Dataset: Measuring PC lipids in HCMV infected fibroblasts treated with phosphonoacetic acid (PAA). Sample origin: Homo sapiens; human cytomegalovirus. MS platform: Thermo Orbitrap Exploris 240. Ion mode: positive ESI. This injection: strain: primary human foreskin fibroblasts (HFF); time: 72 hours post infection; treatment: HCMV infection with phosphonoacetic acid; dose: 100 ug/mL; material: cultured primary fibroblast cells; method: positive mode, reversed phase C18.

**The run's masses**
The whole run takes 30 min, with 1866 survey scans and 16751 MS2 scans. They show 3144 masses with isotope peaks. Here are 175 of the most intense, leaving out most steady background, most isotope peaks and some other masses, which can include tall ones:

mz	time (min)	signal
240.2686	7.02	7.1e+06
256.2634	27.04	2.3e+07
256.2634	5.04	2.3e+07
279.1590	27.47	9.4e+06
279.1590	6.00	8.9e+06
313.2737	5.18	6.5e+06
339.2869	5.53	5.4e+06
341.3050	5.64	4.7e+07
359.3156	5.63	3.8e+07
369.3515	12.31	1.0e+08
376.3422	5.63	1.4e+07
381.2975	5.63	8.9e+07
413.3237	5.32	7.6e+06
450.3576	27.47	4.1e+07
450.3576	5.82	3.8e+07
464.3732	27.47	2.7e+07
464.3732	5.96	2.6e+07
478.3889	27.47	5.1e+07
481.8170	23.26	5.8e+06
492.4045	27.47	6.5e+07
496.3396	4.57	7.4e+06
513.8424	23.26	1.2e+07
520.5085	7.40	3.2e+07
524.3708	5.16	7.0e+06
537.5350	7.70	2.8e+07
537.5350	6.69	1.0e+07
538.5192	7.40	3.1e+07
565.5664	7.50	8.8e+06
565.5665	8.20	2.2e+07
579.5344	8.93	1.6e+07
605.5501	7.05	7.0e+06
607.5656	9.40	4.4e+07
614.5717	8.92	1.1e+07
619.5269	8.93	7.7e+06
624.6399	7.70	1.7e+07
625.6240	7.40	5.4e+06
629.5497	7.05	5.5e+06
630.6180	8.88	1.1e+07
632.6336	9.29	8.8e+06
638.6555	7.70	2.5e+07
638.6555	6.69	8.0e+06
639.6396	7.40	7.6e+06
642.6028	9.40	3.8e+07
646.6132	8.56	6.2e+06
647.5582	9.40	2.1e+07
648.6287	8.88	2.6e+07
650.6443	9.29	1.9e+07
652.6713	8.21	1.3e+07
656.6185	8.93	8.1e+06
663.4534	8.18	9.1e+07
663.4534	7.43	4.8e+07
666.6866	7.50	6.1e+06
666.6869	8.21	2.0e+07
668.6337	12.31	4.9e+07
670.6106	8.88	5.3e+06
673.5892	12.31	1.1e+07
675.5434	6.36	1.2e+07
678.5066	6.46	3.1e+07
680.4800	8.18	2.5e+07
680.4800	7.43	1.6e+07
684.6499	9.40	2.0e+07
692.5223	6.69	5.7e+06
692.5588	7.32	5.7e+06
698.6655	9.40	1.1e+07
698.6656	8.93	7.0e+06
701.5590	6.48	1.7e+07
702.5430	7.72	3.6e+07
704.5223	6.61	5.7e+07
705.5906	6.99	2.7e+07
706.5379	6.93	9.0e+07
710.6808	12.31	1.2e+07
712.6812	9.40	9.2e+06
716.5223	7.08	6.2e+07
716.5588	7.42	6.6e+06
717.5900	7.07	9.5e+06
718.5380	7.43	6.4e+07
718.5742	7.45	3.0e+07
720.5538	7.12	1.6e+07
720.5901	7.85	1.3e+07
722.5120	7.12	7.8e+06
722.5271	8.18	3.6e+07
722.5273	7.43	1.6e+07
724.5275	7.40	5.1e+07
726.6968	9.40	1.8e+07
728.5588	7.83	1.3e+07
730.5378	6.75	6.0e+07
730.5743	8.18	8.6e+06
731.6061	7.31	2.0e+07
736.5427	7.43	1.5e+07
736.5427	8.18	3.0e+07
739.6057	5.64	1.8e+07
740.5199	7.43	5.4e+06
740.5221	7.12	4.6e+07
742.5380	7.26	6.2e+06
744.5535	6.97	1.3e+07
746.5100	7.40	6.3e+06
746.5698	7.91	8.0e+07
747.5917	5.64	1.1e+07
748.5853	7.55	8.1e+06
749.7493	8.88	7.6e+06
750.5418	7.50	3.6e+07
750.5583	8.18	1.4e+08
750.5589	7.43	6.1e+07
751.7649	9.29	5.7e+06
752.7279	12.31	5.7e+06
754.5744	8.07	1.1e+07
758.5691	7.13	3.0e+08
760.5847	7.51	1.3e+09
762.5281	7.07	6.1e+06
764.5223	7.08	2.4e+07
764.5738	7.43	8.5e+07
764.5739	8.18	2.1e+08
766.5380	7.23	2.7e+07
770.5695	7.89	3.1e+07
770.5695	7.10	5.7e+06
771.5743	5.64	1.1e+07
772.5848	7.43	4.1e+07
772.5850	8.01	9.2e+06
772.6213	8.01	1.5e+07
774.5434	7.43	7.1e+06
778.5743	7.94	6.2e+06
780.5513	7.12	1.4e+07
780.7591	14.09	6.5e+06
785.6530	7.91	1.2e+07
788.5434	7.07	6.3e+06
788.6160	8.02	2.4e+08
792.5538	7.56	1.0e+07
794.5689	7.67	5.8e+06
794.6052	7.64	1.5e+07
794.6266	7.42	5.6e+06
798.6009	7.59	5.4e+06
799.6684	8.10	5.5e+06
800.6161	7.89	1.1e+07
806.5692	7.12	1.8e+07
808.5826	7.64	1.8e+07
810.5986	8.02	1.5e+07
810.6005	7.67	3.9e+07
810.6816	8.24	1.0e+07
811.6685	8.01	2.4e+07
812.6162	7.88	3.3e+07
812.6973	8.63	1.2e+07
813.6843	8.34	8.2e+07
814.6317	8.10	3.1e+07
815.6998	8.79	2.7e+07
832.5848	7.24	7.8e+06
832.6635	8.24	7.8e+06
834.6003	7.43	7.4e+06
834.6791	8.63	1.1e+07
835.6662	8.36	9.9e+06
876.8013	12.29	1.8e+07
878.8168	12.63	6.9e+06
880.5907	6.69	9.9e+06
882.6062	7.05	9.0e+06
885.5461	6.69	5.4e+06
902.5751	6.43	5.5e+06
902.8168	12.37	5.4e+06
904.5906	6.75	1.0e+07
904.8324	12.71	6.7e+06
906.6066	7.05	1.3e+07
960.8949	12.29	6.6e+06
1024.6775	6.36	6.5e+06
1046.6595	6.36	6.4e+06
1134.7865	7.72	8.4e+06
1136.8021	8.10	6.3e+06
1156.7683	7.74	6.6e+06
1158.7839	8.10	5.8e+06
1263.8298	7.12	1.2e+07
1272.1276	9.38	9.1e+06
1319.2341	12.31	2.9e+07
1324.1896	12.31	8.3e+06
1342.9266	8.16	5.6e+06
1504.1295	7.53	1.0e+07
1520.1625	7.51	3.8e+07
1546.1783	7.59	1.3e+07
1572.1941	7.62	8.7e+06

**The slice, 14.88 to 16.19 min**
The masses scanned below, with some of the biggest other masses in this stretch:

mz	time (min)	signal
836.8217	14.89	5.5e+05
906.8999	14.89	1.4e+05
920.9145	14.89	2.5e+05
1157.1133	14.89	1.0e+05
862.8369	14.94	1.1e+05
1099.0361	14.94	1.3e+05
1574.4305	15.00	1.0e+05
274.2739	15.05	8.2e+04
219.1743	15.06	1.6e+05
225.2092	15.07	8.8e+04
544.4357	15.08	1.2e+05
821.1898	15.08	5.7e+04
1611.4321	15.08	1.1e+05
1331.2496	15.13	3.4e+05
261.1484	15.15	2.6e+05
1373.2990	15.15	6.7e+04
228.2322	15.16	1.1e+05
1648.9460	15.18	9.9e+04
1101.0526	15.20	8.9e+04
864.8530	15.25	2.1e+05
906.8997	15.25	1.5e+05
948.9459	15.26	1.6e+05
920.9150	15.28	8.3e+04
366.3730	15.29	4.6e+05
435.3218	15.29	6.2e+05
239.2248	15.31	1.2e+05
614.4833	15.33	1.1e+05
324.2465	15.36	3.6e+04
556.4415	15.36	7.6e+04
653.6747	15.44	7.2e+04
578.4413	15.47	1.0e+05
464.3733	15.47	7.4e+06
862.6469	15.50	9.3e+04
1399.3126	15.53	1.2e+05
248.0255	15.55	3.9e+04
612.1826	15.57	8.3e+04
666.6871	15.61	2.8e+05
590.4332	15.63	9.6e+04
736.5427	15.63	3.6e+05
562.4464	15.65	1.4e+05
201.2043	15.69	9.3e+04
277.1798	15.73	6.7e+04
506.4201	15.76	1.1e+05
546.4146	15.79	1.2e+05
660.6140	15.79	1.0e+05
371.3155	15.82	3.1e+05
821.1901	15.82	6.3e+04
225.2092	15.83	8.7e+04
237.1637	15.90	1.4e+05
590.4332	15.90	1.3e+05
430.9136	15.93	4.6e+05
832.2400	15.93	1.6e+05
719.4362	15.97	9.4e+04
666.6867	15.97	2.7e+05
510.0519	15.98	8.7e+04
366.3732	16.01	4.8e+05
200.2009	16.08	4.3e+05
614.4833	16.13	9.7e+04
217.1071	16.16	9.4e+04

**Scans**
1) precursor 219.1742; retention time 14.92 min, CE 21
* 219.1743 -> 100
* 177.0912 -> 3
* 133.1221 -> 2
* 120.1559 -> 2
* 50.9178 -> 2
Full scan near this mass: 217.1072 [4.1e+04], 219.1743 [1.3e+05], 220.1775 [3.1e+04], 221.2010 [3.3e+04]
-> Best ion formula, uncertain: C15H23O+. A better scan would help confirm this.

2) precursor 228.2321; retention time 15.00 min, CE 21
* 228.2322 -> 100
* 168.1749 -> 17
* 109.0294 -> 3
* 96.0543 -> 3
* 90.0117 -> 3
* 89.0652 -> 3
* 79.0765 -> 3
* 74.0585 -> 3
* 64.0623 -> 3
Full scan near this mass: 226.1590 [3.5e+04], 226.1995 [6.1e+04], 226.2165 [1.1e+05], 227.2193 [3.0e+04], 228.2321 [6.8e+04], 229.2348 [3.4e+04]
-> Unassigned.

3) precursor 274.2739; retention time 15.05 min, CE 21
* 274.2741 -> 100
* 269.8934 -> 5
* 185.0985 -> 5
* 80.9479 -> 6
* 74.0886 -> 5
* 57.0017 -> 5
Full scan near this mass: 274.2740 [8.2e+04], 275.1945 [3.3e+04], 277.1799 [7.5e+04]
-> Best ion formula, uncertain: C16H36NO2+.

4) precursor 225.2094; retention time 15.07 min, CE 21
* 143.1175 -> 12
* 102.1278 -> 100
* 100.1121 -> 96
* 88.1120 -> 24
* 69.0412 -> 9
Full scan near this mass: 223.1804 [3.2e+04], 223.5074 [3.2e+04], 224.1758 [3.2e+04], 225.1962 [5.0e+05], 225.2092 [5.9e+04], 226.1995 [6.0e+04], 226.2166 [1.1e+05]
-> No confident match or formula. The spectrum may be mixed.

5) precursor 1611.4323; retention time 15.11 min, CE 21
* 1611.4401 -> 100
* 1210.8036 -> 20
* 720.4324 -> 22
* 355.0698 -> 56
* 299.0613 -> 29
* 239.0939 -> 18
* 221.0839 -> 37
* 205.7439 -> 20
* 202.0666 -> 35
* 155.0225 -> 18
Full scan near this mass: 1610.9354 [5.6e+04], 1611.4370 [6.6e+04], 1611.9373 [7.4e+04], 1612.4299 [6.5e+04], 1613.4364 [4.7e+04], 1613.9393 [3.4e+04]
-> Likely siloxane background ion. A better scan would help confirm this. Estimated probability 0.93. The spectrum may be mixed.

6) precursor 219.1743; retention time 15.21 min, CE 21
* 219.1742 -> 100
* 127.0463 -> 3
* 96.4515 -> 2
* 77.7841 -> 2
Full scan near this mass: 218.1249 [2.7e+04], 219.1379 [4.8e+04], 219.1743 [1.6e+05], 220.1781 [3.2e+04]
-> Best ion formula, uncertain: C15H23O+. A better scan would help confirm this.

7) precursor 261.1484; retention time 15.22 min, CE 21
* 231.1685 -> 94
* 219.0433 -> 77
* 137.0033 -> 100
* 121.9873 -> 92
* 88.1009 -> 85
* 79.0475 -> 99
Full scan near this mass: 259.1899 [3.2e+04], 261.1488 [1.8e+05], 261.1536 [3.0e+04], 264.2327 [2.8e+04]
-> Best ion formula, uncertain: C16H21O3+. A better scan would help confirm this.

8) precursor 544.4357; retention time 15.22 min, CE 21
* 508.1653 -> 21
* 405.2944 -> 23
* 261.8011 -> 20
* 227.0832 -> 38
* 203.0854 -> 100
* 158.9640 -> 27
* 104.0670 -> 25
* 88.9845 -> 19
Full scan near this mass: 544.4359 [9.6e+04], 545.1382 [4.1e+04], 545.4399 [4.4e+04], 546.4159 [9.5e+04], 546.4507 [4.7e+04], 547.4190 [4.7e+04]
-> Best ion formula, uncertain: C34H58NO4+.

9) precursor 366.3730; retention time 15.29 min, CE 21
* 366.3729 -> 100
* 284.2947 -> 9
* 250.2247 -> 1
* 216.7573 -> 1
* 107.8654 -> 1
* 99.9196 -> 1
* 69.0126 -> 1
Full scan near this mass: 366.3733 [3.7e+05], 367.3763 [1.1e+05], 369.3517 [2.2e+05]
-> Best ion formula, uncertain: C24H48NO+. Estimated probability 0.70.
Candidates for C24H47NO [M+H]+, with the chance of each:
- N-cyclohexyloctadecanamide, CCCCCCCCCCCCCCCCCC(=O)NC1CCCCC1 14%
- none of these 86%
Annotated peaks:
- m/z 284.2947 C18H38NO+ loss of C6H10
- m/z 366.3729 precursor

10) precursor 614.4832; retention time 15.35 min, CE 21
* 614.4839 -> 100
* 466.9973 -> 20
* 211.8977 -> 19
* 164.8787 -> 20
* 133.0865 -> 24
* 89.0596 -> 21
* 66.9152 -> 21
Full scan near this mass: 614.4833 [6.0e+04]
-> Best ion formula, uncertain: C31H68NO10+.

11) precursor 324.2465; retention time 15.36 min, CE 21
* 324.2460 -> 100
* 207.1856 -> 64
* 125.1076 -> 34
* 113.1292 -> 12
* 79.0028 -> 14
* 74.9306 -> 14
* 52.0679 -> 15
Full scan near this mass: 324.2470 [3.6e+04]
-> Formula candidates: C18H34N3S+ 0.30.

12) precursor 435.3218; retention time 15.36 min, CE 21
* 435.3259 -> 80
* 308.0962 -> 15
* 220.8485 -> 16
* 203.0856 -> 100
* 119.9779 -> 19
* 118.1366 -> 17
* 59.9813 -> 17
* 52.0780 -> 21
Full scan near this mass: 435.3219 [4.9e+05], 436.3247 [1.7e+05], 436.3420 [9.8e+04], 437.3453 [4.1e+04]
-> Formula candidates: C25H43N2O4+ 0.14.

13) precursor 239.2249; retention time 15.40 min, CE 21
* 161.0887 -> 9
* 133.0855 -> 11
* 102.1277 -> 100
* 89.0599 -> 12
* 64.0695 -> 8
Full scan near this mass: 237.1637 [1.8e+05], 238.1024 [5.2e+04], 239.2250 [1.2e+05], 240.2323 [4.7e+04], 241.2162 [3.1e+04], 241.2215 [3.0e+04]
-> Not annotated.

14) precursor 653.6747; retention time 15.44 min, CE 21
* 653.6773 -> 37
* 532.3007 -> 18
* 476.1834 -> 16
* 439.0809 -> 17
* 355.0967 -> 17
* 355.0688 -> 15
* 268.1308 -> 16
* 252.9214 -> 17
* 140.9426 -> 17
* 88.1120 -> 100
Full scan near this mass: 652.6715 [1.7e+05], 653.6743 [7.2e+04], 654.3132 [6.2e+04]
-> No annotation.

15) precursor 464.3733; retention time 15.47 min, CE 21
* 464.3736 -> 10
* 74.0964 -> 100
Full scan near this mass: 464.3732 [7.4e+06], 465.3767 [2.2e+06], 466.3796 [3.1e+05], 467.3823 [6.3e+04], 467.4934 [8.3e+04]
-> Best ion formula, uncertain: C28H50NO4+. Estimated probability 0.78.
Annotated peaks:
- m/z 74.0964 C4H12N+
- m/z 464.3736 precursor

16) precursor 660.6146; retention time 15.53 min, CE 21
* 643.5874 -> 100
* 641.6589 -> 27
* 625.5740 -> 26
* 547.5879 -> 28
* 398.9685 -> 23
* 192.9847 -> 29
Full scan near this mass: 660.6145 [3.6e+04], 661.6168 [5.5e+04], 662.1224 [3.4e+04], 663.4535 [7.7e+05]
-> Likely inorganic or metal-containing ion. Estimated probability 0.65.

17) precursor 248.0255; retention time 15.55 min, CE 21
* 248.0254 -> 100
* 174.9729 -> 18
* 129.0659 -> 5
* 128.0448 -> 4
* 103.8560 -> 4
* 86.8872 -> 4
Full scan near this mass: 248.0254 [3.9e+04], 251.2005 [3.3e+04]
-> Likely Thiamethoxam urea, CN1COCN(Cc2cnc(Cl)s2)C1=O or a close isomer (C8H10ClN3O2S, [M+H]+). Estimated probability 0.77.
Candidates for C8H10ClN3O2S [M+H]+, with the chance of each:
- Thiamethoxam urea, CN1COCN(Cc2cnc(Cl)s2)C1=O 42%
- none of these 58%
Annotated peaks:
- m/z 128.0448 C4H6N3O2+
- m/z 129.0659 C5H9N2O2+
- m/z 174.9729 C5H4ClN2OS+ loss of C3H7NO
- m/z 248.0254 precursor

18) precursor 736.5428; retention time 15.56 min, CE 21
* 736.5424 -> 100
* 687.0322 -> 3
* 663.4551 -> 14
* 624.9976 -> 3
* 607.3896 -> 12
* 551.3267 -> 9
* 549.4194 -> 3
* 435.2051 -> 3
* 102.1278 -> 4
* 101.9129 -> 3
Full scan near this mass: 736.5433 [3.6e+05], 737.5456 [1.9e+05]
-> Unknown.

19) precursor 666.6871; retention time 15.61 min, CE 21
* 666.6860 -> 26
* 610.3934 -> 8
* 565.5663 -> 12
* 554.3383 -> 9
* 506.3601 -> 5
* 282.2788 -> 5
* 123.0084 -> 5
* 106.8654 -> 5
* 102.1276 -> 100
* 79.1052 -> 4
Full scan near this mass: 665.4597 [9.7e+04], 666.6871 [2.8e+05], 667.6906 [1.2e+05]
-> Formula candidates: C42H88N3O2+ 0.23.

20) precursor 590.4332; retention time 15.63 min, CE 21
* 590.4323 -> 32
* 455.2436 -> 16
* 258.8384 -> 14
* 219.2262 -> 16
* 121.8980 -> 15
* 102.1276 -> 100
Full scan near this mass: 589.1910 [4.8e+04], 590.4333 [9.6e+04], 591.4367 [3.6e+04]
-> Formula candidates: C35H61NO4P+ 0.20.

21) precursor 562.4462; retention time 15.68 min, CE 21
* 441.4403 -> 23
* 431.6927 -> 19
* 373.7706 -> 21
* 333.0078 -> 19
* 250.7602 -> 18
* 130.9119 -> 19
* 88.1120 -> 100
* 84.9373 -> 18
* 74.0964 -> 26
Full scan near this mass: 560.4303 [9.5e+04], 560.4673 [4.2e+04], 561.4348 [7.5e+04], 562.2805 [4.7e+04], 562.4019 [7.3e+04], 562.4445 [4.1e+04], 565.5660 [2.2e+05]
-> Formula candidates: C34H60NO5+ 0.13. The spectrum may be mixed.

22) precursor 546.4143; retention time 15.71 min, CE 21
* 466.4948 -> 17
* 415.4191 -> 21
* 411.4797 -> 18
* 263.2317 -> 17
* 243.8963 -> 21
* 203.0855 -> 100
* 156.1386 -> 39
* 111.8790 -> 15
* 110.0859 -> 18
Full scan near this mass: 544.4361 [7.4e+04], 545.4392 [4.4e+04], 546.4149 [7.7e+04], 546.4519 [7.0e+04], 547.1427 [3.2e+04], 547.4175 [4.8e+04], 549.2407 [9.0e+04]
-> Formula candidates: C33H56NO5+ 0.19.

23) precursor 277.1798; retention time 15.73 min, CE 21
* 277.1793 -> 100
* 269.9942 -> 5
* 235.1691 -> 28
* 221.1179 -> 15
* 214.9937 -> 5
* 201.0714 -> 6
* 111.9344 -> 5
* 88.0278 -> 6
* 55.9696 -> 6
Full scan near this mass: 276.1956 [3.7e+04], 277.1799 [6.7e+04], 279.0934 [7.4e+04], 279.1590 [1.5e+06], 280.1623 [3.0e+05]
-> Best ion formula, uncertain: C17H25O3+. Estimated probability 0.89.
Annotated peaks:
- m/z 221.1179 C13H17O3+ loss of C4H8
- m/z 235.1691 C15H23O2+ loss of C2H2O
- m/z 277.1793 precursor

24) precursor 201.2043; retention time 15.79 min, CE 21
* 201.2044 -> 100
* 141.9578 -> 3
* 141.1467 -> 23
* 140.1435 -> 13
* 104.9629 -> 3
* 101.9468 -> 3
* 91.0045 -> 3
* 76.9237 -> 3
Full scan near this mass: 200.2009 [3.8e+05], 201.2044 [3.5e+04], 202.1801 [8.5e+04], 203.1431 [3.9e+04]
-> Composition C12H26NO+; not identified further. The selected precursor is its M+1 isotope peak.

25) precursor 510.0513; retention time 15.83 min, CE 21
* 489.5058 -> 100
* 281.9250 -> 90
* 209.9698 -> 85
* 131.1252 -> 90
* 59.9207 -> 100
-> Likely inorganic or metal-containing ion. Estimated probability 0.65.

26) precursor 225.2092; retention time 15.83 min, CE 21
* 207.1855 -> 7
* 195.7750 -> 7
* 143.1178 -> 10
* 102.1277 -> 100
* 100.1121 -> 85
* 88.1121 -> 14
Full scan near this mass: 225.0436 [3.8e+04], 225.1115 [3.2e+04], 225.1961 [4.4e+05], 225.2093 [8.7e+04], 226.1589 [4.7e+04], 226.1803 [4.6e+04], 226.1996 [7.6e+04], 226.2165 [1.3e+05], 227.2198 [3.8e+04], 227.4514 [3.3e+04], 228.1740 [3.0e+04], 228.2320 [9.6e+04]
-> Unknown. The spectrum may be mixed.

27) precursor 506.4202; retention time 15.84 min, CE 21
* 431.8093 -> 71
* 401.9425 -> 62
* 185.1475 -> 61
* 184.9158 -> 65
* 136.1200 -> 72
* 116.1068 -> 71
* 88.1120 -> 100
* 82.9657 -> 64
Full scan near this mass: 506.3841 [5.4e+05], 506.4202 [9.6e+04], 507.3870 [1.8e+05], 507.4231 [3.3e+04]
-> Best ion formula, uncertain: C31H56NO4+. A better scan would help confirm this. Some main peaks are unassigned, so the spectrum may be mixed. The spectrum may be mixed.

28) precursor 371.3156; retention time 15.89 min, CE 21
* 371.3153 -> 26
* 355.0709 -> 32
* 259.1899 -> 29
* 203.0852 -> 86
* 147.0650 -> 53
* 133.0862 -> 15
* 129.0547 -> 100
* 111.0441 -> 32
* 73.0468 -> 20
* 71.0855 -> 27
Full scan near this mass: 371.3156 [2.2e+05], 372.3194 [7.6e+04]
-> [M+H]+ of C22H42O4, probably Di(2-ethylhexyl) adipate, CCCCC(CC)COC(=O)CCCCC(=O)OCC(CC)CCCC. Estimated probability 0.86. Class: Fatty Acyls.
Candidates for C22H42O4 [M+H]+, with the chance of each:
- Di(2-ethylhexyl) adipate, CCCCC(CC)COC(=O)CCCCC(=O)OCC(CC)CCCC 86%
- Dioctyl adipate, CCCCCCCCOC(=O)CCCCC(=O)OCCCCCCCC 3%
- none of these 11%
Annotated peaks:
- m/z 71.0855 C5H11+
- m/z 111.0441 C6H7O2+
- m/z 129.0547 C6H9O3+
- m/z 147.0650 C6H11O4+
- m/z 259.1899 C14H27O4+ (*OC(=O)CCCCC(=O)OCC(CC)CCCC)
- m/z 371.3153 precursor

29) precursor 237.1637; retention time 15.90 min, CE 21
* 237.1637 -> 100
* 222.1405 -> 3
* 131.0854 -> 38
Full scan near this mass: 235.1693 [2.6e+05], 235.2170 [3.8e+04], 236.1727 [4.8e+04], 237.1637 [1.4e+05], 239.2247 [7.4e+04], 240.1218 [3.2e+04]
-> Best ion formula, uncertain: C18H21+. Estimated probability 0.88.
Annotated peaks:
- m/z 131.0854 C10H11+
- m/z 237.1637 precursor

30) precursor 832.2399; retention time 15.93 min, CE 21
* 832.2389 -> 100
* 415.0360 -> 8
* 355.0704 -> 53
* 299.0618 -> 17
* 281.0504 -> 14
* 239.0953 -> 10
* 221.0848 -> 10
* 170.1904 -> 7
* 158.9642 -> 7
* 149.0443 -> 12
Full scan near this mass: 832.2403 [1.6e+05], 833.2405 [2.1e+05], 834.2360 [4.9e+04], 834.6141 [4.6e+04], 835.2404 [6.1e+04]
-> Unknown.

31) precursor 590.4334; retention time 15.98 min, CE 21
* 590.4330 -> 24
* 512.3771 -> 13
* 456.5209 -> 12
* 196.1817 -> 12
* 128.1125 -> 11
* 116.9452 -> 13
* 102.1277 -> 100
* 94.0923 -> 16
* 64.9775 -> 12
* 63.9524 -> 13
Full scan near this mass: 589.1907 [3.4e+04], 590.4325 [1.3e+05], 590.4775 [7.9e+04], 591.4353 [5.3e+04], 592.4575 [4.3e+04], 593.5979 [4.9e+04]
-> Formula candidates: C35H61NO4P+ 0.09.

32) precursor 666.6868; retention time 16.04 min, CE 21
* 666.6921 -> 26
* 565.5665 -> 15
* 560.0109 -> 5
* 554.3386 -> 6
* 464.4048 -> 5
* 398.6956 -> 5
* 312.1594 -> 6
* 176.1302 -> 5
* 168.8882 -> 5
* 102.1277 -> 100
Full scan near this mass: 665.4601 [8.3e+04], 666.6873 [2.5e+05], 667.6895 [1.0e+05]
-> Formula candidates: C42H88N3O2+ 0.24.

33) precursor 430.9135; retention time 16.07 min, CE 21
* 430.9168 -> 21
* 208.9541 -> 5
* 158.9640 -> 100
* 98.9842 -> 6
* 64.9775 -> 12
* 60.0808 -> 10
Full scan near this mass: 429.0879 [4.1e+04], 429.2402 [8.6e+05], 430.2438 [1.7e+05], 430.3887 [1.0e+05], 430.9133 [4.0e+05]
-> Likely salt cluster ion. A better scan would help confirm this. Estimated probability 0.78.

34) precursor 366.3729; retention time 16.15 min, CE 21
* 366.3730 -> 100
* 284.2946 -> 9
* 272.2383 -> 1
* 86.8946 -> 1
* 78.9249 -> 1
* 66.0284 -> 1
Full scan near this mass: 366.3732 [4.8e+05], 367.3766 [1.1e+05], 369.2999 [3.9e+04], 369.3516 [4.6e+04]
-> Composition C24H48NO+; not identified further. Estimated probability 0.91.
Candidates for C24H47NO [M+H]+, with the chance of each:
- N-cyclohexyloctadecanamide, CCCCCCCCCCCCCCCCCC(=O)NC1CCCCC1 12%
- none of these 88%
Annotated peaks:
- m/z 284.2946 C18H38NO+ loss of C6H10
- m/z 366.3730 precursor

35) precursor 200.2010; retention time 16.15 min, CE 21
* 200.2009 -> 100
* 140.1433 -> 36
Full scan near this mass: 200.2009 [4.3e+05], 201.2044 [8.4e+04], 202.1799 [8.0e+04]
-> Composition C12H26NO+; not identified further. Estimated probability 0.99.
Annotated peaks:
- m/z 140.1433 C9H18N+ loss of C3H8O
- m/z 200.2009 precursor

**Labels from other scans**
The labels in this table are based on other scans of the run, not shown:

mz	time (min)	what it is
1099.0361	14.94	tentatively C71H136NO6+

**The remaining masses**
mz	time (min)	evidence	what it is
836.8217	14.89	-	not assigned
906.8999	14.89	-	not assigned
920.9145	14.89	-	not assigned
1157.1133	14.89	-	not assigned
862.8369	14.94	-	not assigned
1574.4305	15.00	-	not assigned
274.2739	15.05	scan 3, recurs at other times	tentatively C16H36NO2+ (perhaps background, or a peak's tail)
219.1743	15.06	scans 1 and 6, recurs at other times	tentatively C15H23O+ (perhaps background, or a peak's tail)
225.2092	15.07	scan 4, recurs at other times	not assigned (perhaps background, or a peak's tail)
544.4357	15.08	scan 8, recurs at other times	tentatively C34H58NO4+ (perhaps background, or a peak's tail)
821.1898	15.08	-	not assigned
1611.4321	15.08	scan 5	probably a siloxane background ion
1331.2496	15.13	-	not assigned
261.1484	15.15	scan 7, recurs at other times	tentatively C16H21O3+ (perhaps background, or a peak's tail)
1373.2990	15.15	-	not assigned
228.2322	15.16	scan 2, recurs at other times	not assigned (perhaps background, or a peak's tail)
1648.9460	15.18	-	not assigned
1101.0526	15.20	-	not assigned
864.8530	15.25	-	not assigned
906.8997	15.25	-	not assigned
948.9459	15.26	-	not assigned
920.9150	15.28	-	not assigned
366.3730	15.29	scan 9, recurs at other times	tentatively C24H48NO+ (perhaps background, or a peak's tail)
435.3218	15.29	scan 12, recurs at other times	not assigned (perhaps background, or a peak's tail)
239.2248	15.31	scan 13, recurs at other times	not assigned (perhaps background, or a peak's tail)
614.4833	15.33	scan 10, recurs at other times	tentatively C31H68NO10+ (perhaps background, or a peak's tail)
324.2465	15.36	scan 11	not assigned
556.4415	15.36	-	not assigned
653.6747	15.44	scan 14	not assigned
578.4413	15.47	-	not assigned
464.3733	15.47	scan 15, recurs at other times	tentatively C28H50NO4+ (perhaps background, or a peak's tail)
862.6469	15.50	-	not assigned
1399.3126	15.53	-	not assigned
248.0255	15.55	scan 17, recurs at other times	likely Thiamethoxam urea or an isomer, C8H10ClN3O2S [M+H]+ (perhaps background, or a peak's tail)
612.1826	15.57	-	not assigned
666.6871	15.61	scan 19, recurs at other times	not assigned (perhaps background, or a peak's tail)
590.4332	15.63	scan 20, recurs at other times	not assigned (perhaps background, or a peak's tail)
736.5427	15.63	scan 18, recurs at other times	not assigned (perhaps background, or a peak's tail)
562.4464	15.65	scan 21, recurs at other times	not assigned (perhaps background, or a peak's tail)
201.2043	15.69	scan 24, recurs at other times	perhaps an isotope peak of C12H26NO+ (perhaps background, or a peak's tail)
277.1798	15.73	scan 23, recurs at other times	tentatively C17H25O3+ (perhaps background, or a peak's tail)
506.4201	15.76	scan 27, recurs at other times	tentatively C31H56NO4+ (the spectrum may be mixed) (perhaps background, or a peak's tail)
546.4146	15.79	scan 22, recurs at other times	not assigned (perhaps background, or a peak's tail)
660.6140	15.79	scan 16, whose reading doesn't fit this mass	not assigned
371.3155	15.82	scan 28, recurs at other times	likely Di(2-ethylhexyl) adipate, C22H42O4 [M+H]+, usually a lab contaminant (perhaps background, or a peak's tail)
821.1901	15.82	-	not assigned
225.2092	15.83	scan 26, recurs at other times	not assigned (perhaps background, or a peak's tail)
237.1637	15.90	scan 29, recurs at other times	tentatively C18H21+ (perhaps background, or a peak's tail)
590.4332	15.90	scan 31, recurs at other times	not assigned (perhaps background, or a peak's tail)
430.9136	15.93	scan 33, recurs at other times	probably a salt cluster ion (perhaps background, or a peak's tail)
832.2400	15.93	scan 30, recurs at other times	not assigned (perhaps background, or a peak's tail)
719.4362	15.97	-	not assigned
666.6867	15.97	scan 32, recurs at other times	not assigned (perhaps background, or a peak's tail)
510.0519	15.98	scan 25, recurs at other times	probably an inorganic or metal-containing ion (perhaps background, or a peak's tail)
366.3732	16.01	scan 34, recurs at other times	C24H48NO+ (perhaps background, or a peak's tail)
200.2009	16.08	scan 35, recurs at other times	C12H26NO+ (perhaps background, or a peak's tail)
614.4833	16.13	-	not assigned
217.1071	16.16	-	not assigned